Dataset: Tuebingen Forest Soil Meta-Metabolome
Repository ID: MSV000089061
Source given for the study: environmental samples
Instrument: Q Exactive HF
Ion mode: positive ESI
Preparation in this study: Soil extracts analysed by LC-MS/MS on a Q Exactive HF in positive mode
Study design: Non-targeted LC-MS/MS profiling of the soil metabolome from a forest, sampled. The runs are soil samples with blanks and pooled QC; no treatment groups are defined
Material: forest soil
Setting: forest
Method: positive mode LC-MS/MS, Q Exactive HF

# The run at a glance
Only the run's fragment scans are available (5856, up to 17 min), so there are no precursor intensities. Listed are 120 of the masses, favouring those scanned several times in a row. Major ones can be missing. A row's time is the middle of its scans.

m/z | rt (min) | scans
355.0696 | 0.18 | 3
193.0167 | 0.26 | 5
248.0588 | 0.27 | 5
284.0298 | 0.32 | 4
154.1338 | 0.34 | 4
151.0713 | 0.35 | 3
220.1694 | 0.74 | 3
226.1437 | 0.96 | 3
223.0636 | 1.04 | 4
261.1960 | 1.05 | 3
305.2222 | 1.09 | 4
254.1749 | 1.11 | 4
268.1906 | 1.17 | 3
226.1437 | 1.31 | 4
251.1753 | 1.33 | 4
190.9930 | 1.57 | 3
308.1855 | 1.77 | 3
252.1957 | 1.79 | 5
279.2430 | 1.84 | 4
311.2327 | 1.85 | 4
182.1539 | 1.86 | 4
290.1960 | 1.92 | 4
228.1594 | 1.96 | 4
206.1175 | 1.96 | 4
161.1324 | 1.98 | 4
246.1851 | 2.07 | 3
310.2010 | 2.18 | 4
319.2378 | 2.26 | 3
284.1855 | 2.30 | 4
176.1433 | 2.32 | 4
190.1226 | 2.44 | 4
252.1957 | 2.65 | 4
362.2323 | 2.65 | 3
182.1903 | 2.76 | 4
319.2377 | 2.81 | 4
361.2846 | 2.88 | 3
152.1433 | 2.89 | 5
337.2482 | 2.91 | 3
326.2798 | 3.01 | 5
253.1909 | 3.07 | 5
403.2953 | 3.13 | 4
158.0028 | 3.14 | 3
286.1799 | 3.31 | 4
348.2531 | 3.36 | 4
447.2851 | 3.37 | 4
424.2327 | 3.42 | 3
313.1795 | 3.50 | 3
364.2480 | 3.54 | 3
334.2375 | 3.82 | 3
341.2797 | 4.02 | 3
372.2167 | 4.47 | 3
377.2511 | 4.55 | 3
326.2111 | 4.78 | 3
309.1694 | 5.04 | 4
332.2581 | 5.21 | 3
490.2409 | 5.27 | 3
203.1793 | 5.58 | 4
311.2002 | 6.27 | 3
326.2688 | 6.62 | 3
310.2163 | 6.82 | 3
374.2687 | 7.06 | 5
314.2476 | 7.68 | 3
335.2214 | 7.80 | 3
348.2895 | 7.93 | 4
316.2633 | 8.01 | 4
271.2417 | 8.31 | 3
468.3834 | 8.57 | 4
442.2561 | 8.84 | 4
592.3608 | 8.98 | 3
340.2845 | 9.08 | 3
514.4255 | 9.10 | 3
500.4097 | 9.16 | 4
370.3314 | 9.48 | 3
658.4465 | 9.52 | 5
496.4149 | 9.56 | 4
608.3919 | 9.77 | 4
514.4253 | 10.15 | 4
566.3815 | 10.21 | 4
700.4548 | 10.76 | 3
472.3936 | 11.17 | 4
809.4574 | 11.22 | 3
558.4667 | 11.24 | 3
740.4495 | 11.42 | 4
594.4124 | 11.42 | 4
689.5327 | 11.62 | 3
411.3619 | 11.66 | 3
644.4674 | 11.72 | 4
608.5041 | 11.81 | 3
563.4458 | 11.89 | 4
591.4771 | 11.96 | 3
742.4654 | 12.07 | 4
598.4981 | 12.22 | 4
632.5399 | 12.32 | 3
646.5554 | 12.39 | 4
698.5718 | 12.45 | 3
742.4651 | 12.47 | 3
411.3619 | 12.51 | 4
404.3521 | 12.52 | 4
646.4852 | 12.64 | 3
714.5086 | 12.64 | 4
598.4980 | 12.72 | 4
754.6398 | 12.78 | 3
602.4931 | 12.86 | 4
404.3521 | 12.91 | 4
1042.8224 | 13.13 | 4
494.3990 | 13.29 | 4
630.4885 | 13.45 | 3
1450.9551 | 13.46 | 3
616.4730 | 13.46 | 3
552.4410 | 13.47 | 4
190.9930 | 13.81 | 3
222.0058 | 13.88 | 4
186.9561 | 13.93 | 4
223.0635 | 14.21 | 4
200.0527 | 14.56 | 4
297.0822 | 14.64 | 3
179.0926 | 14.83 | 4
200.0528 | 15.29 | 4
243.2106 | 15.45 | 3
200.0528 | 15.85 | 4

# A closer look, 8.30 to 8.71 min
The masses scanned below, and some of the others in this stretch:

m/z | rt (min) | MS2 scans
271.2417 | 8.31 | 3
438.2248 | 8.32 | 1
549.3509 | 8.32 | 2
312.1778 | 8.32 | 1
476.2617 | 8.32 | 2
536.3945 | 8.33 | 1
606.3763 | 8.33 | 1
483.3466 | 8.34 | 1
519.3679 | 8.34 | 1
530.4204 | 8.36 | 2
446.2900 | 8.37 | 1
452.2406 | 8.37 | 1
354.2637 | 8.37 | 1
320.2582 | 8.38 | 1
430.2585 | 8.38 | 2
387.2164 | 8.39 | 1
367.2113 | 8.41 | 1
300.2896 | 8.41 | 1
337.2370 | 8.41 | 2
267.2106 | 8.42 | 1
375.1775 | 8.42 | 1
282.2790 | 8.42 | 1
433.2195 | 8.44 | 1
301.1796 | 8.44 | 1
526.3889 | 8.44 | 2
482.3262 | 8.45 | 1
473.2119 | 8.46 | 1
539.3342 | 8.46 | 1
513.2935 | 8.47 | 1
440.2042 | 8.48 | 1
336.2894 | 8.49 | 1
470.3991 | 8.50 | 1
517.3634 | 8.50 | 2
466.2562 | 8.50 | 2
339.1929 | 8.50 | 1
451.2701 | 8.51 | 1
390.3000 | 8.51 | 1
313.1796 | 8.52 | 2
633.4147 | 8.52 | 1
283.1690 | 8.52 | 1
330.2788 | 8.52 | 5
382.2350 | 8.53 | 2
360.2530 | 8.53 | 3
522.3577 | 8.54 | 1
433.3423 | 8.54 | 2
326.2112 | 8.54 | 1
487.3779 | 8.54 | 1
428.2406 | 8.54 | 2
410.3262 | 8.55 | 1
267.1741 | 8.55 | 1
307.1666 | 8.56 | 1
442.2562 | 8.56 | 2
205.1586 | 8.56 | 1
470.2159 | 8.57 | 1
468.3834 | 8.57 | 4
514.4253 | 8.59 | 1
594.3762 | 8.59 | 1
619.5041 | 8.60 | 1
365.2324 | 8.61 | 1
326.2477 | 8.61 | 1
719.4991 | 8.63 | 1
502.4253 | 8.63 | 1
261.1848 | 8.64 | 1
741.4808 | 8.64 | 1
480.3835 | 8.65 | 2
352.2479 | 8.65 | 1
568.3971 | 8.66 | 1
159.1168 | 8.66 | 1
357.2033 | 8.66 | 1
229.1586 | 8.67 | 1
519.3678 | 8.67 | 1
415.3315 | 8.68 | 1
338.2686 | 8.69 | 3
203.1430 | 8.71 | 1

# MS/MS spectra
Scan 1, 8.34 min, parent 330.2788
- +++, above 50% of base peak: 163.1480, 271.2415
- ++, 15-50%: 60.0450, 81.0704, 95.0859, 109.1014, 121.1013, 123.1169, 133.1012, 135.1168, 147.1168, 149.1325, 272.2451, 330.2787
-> Composition C22H36NO+; not identified further. Confidence 0.97. Class: Prenol lipids.
Assigned peaks: 330.2787 C22H36NO+ (precursor); 271.2415 C20H31+ loss of C2H5NO; 163.1480 C12H19+ loss of C10H17NO; 109.1014 C8H13+; 95.0859 C7H11+; 81.0704 C6H9+; 60.0450 C2H6NO+

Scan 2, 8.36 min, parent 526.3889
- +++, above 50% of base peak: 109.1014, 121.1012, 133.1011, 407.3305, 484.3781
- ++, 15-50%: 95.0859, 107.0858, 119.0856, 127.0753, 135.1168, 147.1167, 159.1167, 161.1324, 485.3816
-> Composition C33H52NO4+; not identified further. Confidence 0.99.
Assigned peaks: 484.3781 C31H50NO3+ loss of C2H2O; 407.3305 C29H43O+ loss of C4H9NO3; 127.0753 C7H11O2+; 119.0856 C9H11+; 109.1014 C8H13+; 107.0858 C8H11+; 95.0859 C7H11+

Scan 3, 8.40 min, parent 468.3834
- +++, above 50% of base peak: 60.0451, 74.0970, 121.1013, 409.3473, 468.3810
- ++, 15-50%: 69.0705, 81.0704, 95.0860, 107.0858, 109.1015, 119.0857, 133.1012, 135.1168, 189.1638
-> Low-mass fragments fit 119.0857 C9H11+, 109.1015 C8H13+, 107.0858 C8H11+, 95.0860 C7H11+, 81.0704 C6H9+. No formula scored well. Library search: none.

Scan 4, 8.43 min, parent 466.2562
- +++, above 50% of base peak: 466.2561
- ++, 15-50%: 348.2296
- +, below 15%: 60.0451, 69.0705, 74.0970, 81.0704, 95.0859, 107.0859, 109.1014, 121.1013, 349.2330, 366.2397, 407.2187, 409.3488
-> Best ion formula, uncertain: C26H37NNaO5+. Another ion of the same compound would help confirm this. Confidence 0.86.
Assigned peaks: 466.2561 C26H37NNaO5+ (precursor); 407.2187 C24H32NaO4+ loss of C2H5NO; 366.2397 C22H33NNaO2+ loss of C4H4O3; 348.2296 C22H31NNaO+ loss of C4H6O4; 109.1014 C8H13+; 107.0859 C8H11+; 95.0859 C7H11+; 81.0704 C6H9+; 74.0970 C4H12N+; 69.0705 C5H9+; 60.0451 C2H6NO+

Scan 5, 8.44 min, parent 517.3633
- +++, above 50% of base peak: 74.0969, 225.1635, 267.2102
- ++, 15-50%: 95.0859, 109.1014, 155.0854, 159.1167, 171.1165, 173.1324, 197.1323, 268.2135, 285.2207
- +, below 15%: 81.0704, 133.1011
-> Ranked ion formulas (unconfirmed): C30H49N2O5+ 0.79. Assuming C30H49N2O5+: fragments: 285.2207 C20H29O+, 267.2102 C20H27+, 225.1635 C17H21+, 197.1323 C15H17+, 155.0854 C12H11+, 109.1014 C8H13+, 95.0859 C7H11+, 81.0704 C6H9+, 74.0969 C4H12N+. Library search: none.

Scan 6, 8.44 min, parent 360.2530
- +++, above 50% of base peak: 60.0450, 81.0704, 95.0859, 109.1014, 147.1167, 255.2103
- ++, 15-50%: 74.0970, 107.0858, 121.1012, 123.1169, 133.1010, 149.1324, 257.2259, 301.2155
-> Likely formula C22H33NO3 ([M+H]+, ion C22H34NO3+). Confidence 0.84.
Possible structures for C22H33NO3 [M+H]+ (probability): CC(=O)NOC(=O)C1=CCC2C3CCC4CCCCC4(C)C3CCC12C: 0.19; CC(=O)NC1CCC2(C)C(=CCC3C2CCC2(C)C(C(=O)O)CCC32)C1: 0.11; CC1(C(=O)O)CCCC2(C)C3CC4C#CC3(CCC12)CC4C[N+](C)(C)[O-]: 0.09; other: 0.61
Assigned peaks: 301.2155 C20H29O2+ loss of C2H5NO; 257.2259 C19H29+ loss of C3H5NO3; 255.2103 C19H27+ loss of C3H7NO3; 109.1014 C8H13+; 107.0858 C8H11+; 95.0859 C7H11+; 81.0704 C6H9+; 74.0970 C4H12N+; 60.0450 C2H6NO+

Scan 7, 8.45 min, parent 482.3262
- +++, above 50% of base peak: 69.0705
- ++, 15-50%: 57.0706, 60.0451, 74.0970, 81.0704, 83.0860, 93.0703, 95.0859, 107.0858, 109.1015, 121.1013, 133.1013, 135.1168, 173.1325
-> Best ion formula, uncertain: C30H44NO4+. Confidence 0.77.
Assigned peaks: 109.1015 C8H13+; 107.0858 C8H11+; 95.0859 C7H11+; 93.0703 C7H9+; 83.0860 C6H11+; 81.0704 C6H9+; 74.0970 C4H12N+; 69.0705 C5H9+; 60.0451 C2H6NO+; 57.0706 C4H9+

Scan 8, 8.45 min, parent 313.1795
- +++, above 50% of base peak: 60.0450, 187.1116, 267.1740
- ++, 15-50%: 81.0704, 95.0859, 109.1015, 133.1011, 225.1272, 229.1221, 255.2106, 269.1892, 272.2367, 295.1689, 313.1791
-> Likely formula C20H24O3 ([M+H]+, ion C20H25O3+). Confidence 0.84.
Possible structures for C20H24O3 [M+H]+ (probability): Triptophenolide, CC(C)c1ccc2c(c1O)CCC1C3=C(CCC21C)C(=O)OC3: 0.06; CC1=C(C(=O)O)CCC2(C)c3ccc(C(C)C)cc3C(=O)CC12: 0.05; CC(C)c1ccc2c(c1)C(=O)CC1C23CCC(OC3=O)C1(C)C: 0.05; other: 0.84
Assigned peaks: 313.1791 C20H25O3+ (precursor); 295.1689 C20H23O2+ loss of H2O; 267.1740 C19H23O+ loss of CH2O2; 229.1221 C15H17O2+ loss of C5H8O; 225.1272 C16H17O+ loss of C4H8O2; 187.1116 C13H15O+ loss of C7H10O2; 109.1015 C8H13+; 95.0859 C7H11+; 81.0704 C6H9+

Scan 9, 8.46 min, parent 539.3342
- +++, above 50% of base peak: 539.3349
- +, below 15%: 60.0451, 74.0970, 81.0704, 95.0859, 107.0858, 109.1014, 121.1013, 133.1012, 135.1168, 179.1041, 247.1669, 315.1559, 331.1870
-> Low-mass fragments fit 109.1014 C8H13+, 107.0858 C8H11+, 95.0859 C7H11+, 81.0704 C6H9+. No formula scored well. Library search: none.

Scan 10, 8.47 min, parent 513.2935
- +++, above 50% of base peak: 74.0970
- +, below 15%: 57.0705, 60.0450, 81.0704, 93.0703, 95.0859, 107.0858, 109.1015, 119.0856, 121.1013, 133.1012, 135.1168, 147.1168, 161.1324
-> Low-mass fragments fit 119.0856 C9H11+, 109.1015 C8H13+, 107.0858 C8H11+, 95.0859 C7H11+, 93.0703 C7H9+, 81.0704 C6H9+. No formula scored well. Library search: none.

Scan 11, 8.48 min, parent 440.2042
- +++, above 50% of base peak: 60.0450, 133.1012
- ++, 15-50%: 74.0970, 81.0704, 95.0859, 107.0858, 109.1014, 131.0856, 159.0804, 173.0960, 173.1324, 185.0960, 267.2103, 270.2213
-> Low-mass fragments fit 109.1014 C8H13+, 107.0858 C8H11+, 95.0859 C7H11+, 81.0704 C6H9+. No formula scored well. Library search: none.

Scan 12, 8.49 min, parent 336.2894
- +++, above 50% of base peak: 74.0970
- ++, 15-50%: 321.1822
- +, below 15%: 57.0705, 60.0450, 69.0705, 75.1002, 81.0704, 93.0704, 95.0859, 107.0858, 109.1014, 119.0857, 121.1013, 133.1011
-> Composition C21H38NO2+; not identified further. Confidence 1.00.
Assigned peaks: 119.0857 C9H11+; 109.1014 C8H13+; 107.0858 C8H11+; 95.0859 C7H11+; 81.0704 C6H9+; 57.0705 C4H9+

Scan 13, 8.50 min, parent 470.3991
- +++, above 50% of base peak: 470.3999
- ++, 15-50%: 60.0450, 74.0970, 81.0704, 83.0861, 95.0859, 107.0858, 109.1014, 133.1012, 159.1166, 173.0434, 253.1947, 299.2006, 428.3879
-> Best ion formula, uncertain: C31H52NO2+. Confidence 0.77.
Assigned peaks: 470.3999 C31H52NO2+ (precursor); 428.3879 C29H50NO+ loss of C2H2O; 299.2006 C20H27O2+ loss of C11H25N; 253.1947 C19H25+; 109.1014 C8H13+; 107.0858 C8H11+; 95.0859 C7H11+; 83.0861 C6H11+; 81.0704 C6H9+; 74.0970 C4H12N+; 60.0450 C2H6NO+

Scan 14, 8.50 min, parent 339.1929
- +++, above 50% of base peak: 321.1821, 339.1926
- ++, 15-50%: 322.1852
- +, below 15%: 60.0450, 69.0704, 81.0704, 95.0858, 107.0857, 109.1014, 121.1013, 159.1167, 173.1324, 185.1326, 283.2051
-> Likely formula C20H28O3 ([M+Na]+, ion C20H28NaO3+). Confidence 0.94.
Possible structures for C20H28O3 [M+Na]+ (probability): CC(C)(O)c1ccc2c(c1)CCC1C(C)(C(=O)O)CCCC21C: 0.18; CC1CCC2CC3=C(C(=O)O)C(C=O)CC31C2(C)C1CCCC1: 0.06; CC(C)c1ccc2c(c1)C(O)CC1C(C)(C(=O)O)CCCC21C: 0.04; other: 0.72
Assigned peaks: 339.1926 C20H28NaO3+ (precursor); 321.1821 C20H26NaO2+ loss of H2O; 109.1014 C8H13+; 107.0857 C8H11+; 95.0858 C7H11+; 81.0704 C6H9+; 69.0704 C5H9+

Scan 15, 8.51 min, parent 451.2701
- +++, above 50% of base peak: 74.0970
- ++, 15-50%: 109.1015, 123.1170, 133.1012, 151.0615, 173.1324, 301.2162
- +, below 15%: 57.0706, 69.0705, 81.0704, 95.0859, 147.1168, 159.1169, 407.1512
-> Low-mass fragments fit 151.0615 C6H7N4O+, 109.1015 C8H13+, 95.0859 C7H11+, 81.0704 C6H9+. No formula scored well. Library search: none.

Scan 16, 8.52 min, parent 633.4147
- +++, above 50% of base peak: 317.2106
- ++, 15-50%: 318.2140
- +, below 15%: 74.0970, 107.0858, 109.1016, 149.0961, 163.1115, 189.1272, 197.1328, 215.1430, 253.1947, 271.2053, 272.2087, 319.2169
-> Appears at about the same time as scan 14, and the two masses fit one molecule, C20H28O3, as [M+Na]+ there and [2M+H]+ here. That would make the ion C40H57O6+.
Assigned peaks: 317.2106 C20H29O3+; 271.2053 C19H27O+; 253.1947 C19H25+; 215.1430 C15H19O+; 189.1272 C13H17O+; 163.1115 C11H15O+

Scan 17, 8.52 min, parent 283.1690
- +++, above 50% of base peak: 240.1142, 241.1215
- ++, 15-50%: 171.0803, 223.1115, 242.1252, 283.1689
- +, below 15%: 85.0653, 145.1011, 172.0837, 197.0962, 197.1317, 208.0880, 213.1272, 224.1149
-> Composition C19H23O2+; not identified further. Confidence 1.00.
Possible structures for C19H22O2 [M+H]+ (probability): 12-hydroxy-1-oxo-20-norabieta-5(10),6,8,11,13-pentaene, CC(C)c1cc2ccc3c(c2cc1O)C(=O)CCC3(C)C: 0.07; CC1=C2C=Cc3c(ccc(C(C)C)c3O)C2(C)CCC1=O (in silico): 0.05; other: 0.88
Assigned peaks: 283.1689 C19H23O2+ (precursor); 240.1142 C16H16O2+•; 223.1115 C16H15O+ loss of C3H8O; 213.1272 C15H17O+ loss of C4H6O; 197.0962 C14H13O+ loss of C5H10O; 171.0803 C12H11O+ loss of C7H12O; 85.0653 C5H9O+ loss of C14H14O

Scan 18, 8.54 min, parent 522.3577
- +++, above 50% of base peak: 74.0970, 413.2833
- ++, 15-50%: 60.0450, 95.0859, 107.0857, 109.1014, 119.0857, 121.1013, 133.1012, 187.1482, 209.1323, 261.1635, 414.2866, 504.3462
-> Precursor ion composition C33H48NO4+; no structure assigned.
Assigned peaks: 413.2833 C30H37O+; 261.1635 C20H21+; 209.1323 C16H17+; 187.1482 C14H19+; 119.0857 C9H11+; 109.1014 C8H13+; 107.0857 C8H11+; 95.0859 C7H11+; 74.0970 C4H12N+; 60.0450 C2H6NO+

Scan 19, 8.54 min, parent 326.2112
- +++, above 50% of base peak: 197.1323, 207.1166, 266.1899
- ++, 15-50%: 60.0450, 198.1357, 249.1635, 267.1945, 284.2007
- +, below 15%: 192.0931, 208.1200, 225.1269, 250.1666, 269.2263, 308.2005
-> Likely formula C21H27NO2 ([M+H]+, ion C21H28NO2+). Confidence 0.83.
Assigned peaks: 308.2005 C21H26NO+ loss of H2O; 284.2007 C19H26NO+ loss of C2H2O; 266.1899 C19H24N+ loss of C2H4O2; 249.1635 C19H21+ loss of C2H7NO2; 225.1269 C16H17O+ loss of C5H11NO; 207.1166 C16H15+ loss of C5H13NO2; 197.1323 C15H17+ loss of C6H11NO2; 60.0450 C2H6NO+

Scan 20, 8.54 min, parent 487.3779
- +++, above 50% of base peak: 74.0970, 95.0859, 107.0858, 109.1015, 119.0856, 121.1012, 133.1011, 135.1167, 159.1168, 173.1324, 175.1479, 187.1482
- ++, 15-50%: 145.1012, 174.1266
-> Composition C31H51O4+; not identified further. Confidence 1.00. Class: Prenol lipids.
Assigned peaks: 187.1482 C14H19+; 175.1479 C13H19+; 119.0856 C9H11+; 109.1015 C8H13+; 107.0858 C8H11+; 95.0859 C7H11+

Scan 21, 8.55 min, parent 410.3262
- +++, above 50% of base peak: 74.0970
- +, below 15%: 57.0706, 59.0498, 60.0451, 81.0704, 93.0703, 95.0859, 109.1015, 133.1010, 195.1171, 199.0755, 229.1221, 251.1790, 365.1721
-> Composition C24H44NO4+; not identified further. Confidence 0.97.
Assigned peaks: 195.1171 C15H15+; 109.1015 C8H13+; 95.0859 C7H11+; 93.0703 C7H9+; 81.0704 C6H9+; 59.0498 C3H7O+; 57.0706 C4H9+

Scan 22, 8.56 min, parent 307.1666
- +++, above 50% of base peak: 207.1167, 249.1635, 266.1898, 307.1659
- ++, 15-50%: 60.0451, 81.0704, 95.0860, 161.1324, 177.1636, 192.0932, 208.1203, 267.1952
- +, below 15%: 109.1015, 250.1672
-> Composition C19H24NaO2+; not identified further. Another ion of the same compound would help confirm this. Confidence 0.94.
Assigned peaks: 307.1659 C19H24NaO2+ (precursor); 249.1635 C19H21+; 207.1167 C16H15+; 177.1636 C13H21+ loss of C6H3NaO2; 109.1015 C8H13+ loss of C11H11NaO2; 95.0860 C7H11+; 81.0704 C6H9+

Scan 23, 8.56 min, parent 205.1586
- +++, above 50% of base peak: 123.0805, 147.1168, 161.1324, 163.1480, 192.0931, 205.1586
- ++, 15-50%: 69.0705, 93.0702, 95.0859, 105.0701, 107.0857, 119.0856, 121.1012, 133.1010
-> Composition C14H21O+; not identified further. Confidence 0.99.
Assigned peaks: 205.1586 C14H21O+ (precursor); 163.1480 C12H19+ loss of C2H2O; 123.0805 C8H11O+ loss of C6H10; 119.0856 C9H11+ loss of C5H10O; 107.0857 C8H11+ loss of C6H10O; 105.0701 C8H9+ loss of C6H12O; 95.0859 C7H11+ loss of C7H10O; 93.0702 C7H9+ loss of C7H12O; 69.0705 C5H9+ loss of C9H12O

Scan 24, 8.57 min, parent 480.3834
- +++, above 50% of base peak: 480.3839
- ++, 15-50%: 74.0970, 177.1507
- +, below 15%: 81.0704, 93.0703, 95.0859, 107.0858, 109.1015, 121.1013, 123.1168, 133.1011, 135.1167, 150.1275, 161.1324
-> Composition C32H50NO2+; not identified further. May be an in-source fragment. Confidence 0.97.
Assigned peaks: 480.3839 C32H50NO2+ (precursor); 177.1507 C12H19N+•; 150.1275 C10H16N+; 109.1015 C8H13+; 107.0858 C8H11+; 95.0859 C7H11+; 93.0703 C7H9+; 81.0704 C6H9+; 74.0970 C4H12N+

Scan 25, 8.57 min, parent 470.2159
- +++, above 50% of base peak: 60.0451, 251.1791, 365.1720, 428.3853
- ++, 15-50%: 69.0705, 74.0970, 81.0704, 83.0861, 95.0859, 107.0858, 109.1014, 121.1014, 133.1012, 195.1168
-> Low-mass fragments fit 109.1014 C8H13+, 107.0858 C8H11+, 95.0859 C7H11+, 83.0861 C6H11+, 81.0704 C6H9+. No formula scored well. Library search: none.

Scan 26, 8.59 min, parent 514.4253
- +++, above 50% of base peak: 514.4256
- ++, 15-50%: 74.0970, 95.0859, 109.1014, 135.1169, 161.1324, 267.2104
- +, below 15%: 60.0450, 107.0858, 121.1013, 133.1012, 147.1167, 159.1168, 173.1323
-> Composition C33H56NO3+; not identified further. Confidence 0.99.
Assigned peaks: 514.4256 C33H56NO3+ (precursor); 267.2104 C20H27+; 109.1014 C8H13+; 107.0858 C8H11+; 95.0859 C7H11+; 74.0970 C4H12N+; 60.0450 C2H6NO+

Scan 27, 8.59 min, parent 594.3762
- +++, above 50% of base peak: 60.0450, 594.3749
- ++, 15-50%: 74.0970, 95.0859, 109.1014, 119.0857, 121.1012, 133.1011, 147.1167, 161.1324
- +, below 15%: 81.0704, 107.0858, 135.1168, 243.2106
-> Composition C34H53NNaO6+; not identified further. Another ion of the same compound would help confirm this. Confidence 0.92.
Assigned peaks: 594.3749 C34H53NNaO6+ (precursor); 243.2106 C18H27+; 119.0857 C9H11+; 109.1014 C8H13+; 107.0858 C8H11+; 95.0859 C7H11+; 81.0704 C6H9+; 74.0970 C4H12N+; 60.0450 C2H6NO+

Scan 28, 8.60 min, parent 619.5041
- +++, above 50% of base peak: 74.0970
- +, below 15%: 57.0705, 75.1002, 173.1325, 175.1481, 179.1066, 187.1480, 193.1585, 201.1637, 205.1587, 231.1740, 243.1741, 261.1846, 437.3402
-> Ranked ion formulas (unconfirmed): C37H67N2O5+ 0.69. Assuming C37H67N2O5+: fragments: 261.1846 C17H25O2+, 243.1741 C17H23O+, 205.1587 C14H21O+, 201.1637 C15H21+, 193.1585 C13H21O+, 187.1480 C14H19+, 179.1066 C11H15O2+, 175.1481 C13H19+, 74.0970 C4H12N+, 57.0705 C4H9+. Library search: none.

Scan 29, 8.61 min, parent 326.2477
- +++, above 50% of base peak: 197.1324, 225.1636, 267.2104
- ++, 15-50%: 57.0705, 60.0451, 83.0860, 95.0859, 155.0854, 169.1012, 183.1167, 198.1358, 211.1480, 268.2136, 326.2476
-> Composition C22H32NO+; not identified further. Confidence 0.99.
Assigned peaks: 326.2476 C22H32NO+ (precursor); 267.2104 C20H27+ loss of C2H5NO; 225.1636 C17H21+ loss of C5H11NO; 211.1480 C16H19+ loss of C6H13NO; 197.1324 C15H17+ loss of C7H15NO; 183.1167 C14H15+ loss of C8H17NO; 169.1012 C13H13+ loss of C9H19NO; 155.0854 C12H11+ loss of C10H21NO; 95.0859 C7H11+; 83.0860 C6H11+; 60.0451 C2H6NO+; 57.0705 C4H9+

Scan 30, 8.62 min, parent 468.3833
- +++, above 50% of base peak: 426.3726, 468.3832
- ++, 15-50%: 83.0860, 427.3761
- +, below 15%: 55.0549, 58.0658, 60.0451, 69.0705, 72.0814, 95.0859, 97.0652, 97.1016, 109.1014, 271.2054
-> Best ion formula, uncertain: C31H50NO2+. Confidence 0.65.
Assigned peaks: 468.3832 C31H50NO2+ (precursor); 426.3726 C29H48NO+ loss of C2H2O; 271.2054 C19H27O+ loss of C12H23NO; 109.1014 C8H13+; 97.1016 C7H13+; 97.0652 C6H9O+; 95.0859 C7H11+; 83.0860 C6H11+; 72.0814 C4H10N+; 69.0705 C5H9+; 60.0451 C2H6NO+; 58.0658 C3H8N+; 55.0549 C4H7+

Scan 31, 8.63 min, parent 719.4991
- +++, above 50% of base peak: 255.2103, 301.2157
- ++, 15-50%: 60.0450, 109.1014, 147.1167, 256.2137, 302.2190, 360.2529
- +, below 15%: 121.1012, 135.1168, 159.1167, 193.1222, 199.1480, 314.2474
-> Low-mass fragments fit 109.1014 C8H13+. No formula scored well. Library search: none.

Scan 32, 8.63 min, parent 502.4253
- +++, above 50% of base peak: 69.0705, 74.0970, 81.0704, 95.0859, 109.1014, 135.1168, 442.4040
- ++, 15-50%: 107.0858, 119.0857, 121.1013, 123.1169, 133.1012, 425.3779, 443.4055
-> Best ion formula, uncertain: C32H56NO3+. Confidence 0.90. Class: Prenol lipids.
Assigned peaks: 442.4040 C30H52NO+ loss of C2H4O2; 425.3779 C30H49O+ loss of C2H7NO2; 119.0857 C9H11+; 109.1014 C8H13+; 107.0858 C8H11+; 95.0859 C7H11+; 81.0704 C6H9+; 74.0970 C4H12N+; 69.0705 C5H9+

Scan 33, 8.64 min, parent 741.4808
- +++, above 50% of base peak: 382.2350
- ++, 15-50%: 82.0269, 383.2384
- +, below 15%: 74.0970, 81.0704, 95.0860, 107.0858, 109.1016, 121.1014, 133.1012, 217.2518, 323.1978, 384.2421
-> Ranked ion formulas (unconfirmed): C44H66N2NaO6+ 0.12. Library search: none.

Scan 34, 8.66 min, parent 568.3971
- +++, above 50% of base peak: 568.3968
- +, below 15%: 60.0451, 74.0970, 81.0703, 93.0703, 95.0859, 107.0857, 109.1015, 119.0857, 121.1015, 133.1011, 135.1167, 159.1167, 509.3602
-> Best ion formula, uncertain: C33H55NNaO5+. Another ion of the same compound would help confirm this. Confidence 0.86.
Assigned peaks: 568.3968 C33H55NNaO5+ (precursor); 509.3602 C31H50NaO4+ loss of C2H5NO; 119.0857 C9H11+; 109.1015 C8H13+; 107.0857 C8H11+; 95.0859 C7H11+; 93.0703 C7H9+; 81.0703 C6H9+; 74.0970 C4H12N+; 60.0451 C2H6NO+

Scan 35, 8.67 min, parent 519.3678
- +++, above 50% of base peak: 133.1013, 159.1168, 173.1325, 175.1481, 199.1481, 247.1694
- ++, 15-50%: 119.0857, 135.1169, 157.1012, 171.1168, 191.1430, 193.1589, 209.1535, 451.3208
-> Composition C31H51O6+; not identified further. Confidence 1.00.
Assigned peaks: 451.3208 C30H43O3+; 247.1694 C16H23O2+; 209.1535 C13H21O2+; 199.1481 C15H19+; 193.1589 C13H21O+; 191.1430 C13H19O+; 175.1481 C13H19+; 119.0857 C9H11+

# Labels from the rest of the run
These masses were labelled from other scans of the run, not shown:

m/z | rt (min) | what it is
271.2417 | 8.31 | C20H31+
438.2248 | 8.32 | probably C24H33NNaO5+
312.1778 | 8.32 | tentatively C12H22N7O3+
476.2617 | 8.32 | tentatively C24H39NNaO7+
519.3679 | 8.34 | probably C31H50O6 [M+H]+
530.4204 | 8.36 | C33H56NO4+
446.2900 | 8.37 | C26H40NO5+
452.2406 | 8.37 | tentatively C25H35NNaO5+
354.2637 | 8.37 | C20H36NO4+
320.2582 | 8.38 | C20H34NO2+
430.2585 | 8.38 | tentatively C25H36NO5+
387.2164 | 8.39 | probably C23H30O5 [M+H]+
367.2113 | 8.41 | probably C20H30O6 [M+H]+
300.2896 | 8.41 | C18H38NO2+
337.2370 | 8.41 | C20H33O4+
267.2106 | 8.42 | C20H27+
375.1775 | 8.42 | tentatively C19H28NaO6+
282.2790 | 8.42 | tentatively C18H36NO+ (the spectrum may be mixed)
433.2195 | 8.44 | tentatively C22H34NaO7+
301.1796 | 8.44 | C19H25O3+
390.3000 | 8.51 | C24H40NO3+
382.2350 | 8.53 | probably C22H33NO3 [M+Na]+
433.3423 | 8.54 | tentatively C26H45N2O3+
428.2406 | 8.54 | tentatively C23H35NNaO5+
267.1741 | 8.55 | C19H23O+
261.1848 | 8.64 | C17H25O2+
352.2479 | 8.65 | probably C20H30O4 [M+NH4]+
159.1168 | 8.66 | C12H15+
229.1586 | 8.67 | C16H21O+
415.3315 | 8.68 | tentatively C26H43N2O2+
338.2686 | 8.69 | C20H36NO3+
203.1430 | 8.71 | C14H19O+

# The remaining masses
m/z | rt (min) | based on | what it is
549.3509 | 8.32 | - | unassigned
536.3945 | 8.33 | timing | probably [M+NH4]+ of the molecule that gives 519.3679 (C31H50O6)
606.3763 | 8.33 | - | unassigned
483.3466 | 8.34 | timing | probably [M+H-2H2O]+ of the molecule that gives 519.3679 (C31H50O6)
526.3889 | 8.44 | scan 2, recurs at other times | C33H52NO4+ (perhaps background, or a peak's tail)
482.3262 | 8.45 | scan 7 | tentatively C30H44NO4+
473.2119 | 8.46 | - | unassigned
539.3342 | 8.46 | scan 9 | unassigned
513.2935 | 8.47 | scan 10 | unassigned
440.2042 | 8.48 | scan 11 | unassigned
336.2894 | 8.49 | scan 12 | C21H38NO2+
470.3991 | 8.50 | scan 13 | tentatively C31H52NO2+
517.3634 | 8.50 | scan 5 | unassigned
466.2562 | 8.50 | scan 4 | tentatively C26H37NNaO5+
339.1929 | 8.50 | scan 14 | probably C20H28O3 [M+Na]+
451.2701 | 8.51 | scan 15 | unassigned
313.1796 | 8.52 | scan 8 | probably C20H24O3 [M+H]+
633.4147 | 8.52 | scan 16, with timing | probably [2M+H]+ of the molecule that gives 339.1929 (C20H28O3)
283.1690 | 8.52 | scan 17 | C19H23O2+
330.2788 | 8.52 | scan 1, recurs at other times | C22H36NO+ (perhaps background, or a peak's tail)
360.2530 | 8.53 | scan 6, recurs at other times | probably C22H33NO3 [M+H]+ (perhaps background, or a peak's tail)
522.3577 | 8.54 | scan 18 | C33H48NO4+
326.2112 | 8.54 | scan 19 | probably C21H27NO2 [M+H]+
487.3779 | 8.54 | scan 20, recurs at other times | C31H51O4+ (perhaps background, or a peak's tail)
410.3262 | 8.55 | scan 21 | C24H44NO4+
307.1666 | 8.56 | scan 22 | probably C19H24NaO2+
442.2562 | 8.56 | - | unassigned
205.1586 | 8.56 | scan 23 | C14H21O+
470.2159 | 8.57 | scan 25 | unassigned
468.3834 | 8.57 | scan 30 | tentatively C31H50NO2+
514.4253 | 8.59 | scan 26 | C33H56NO3+
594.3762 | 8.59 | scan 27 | probably C34H53NNaO6+
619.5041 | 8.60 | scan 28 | unassigned
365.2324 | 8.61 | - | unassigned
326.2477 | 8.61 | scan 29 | C22H32NO+
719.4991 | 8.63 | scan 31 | unassigned
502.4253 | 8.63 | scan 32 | tentatively C32H56NO3+
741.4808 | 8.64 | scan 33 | unassigned
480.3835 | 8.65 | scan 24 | probably C32H50NO2+
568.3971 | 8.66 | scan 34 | tentatively C33H55NNaO5+
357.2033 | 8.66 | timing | probably [M+Na]+ of the molecule that gives 352.2479 (C20H30O4)
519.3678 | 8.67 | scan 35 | C31H51O6+

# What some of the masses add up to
- At 8.34 min, 3 masses probably come from one molecule, C31H50O6: 519.3679 [M+H]+, 536.3945 [M+NH4]+ and 483.3466 [M+H-2H2O]+.
- At 8.50 min, 2 masses probably come from one molecule, C20H28O3: 339.1929 [M+Na]+ and 633.4147 [2M+H]+.
- At 8.65 min, 2 masses probably come from one molecule, C20H30O4: 352.2479 [M+NH4]+ and 357.2033 [M+Na]+.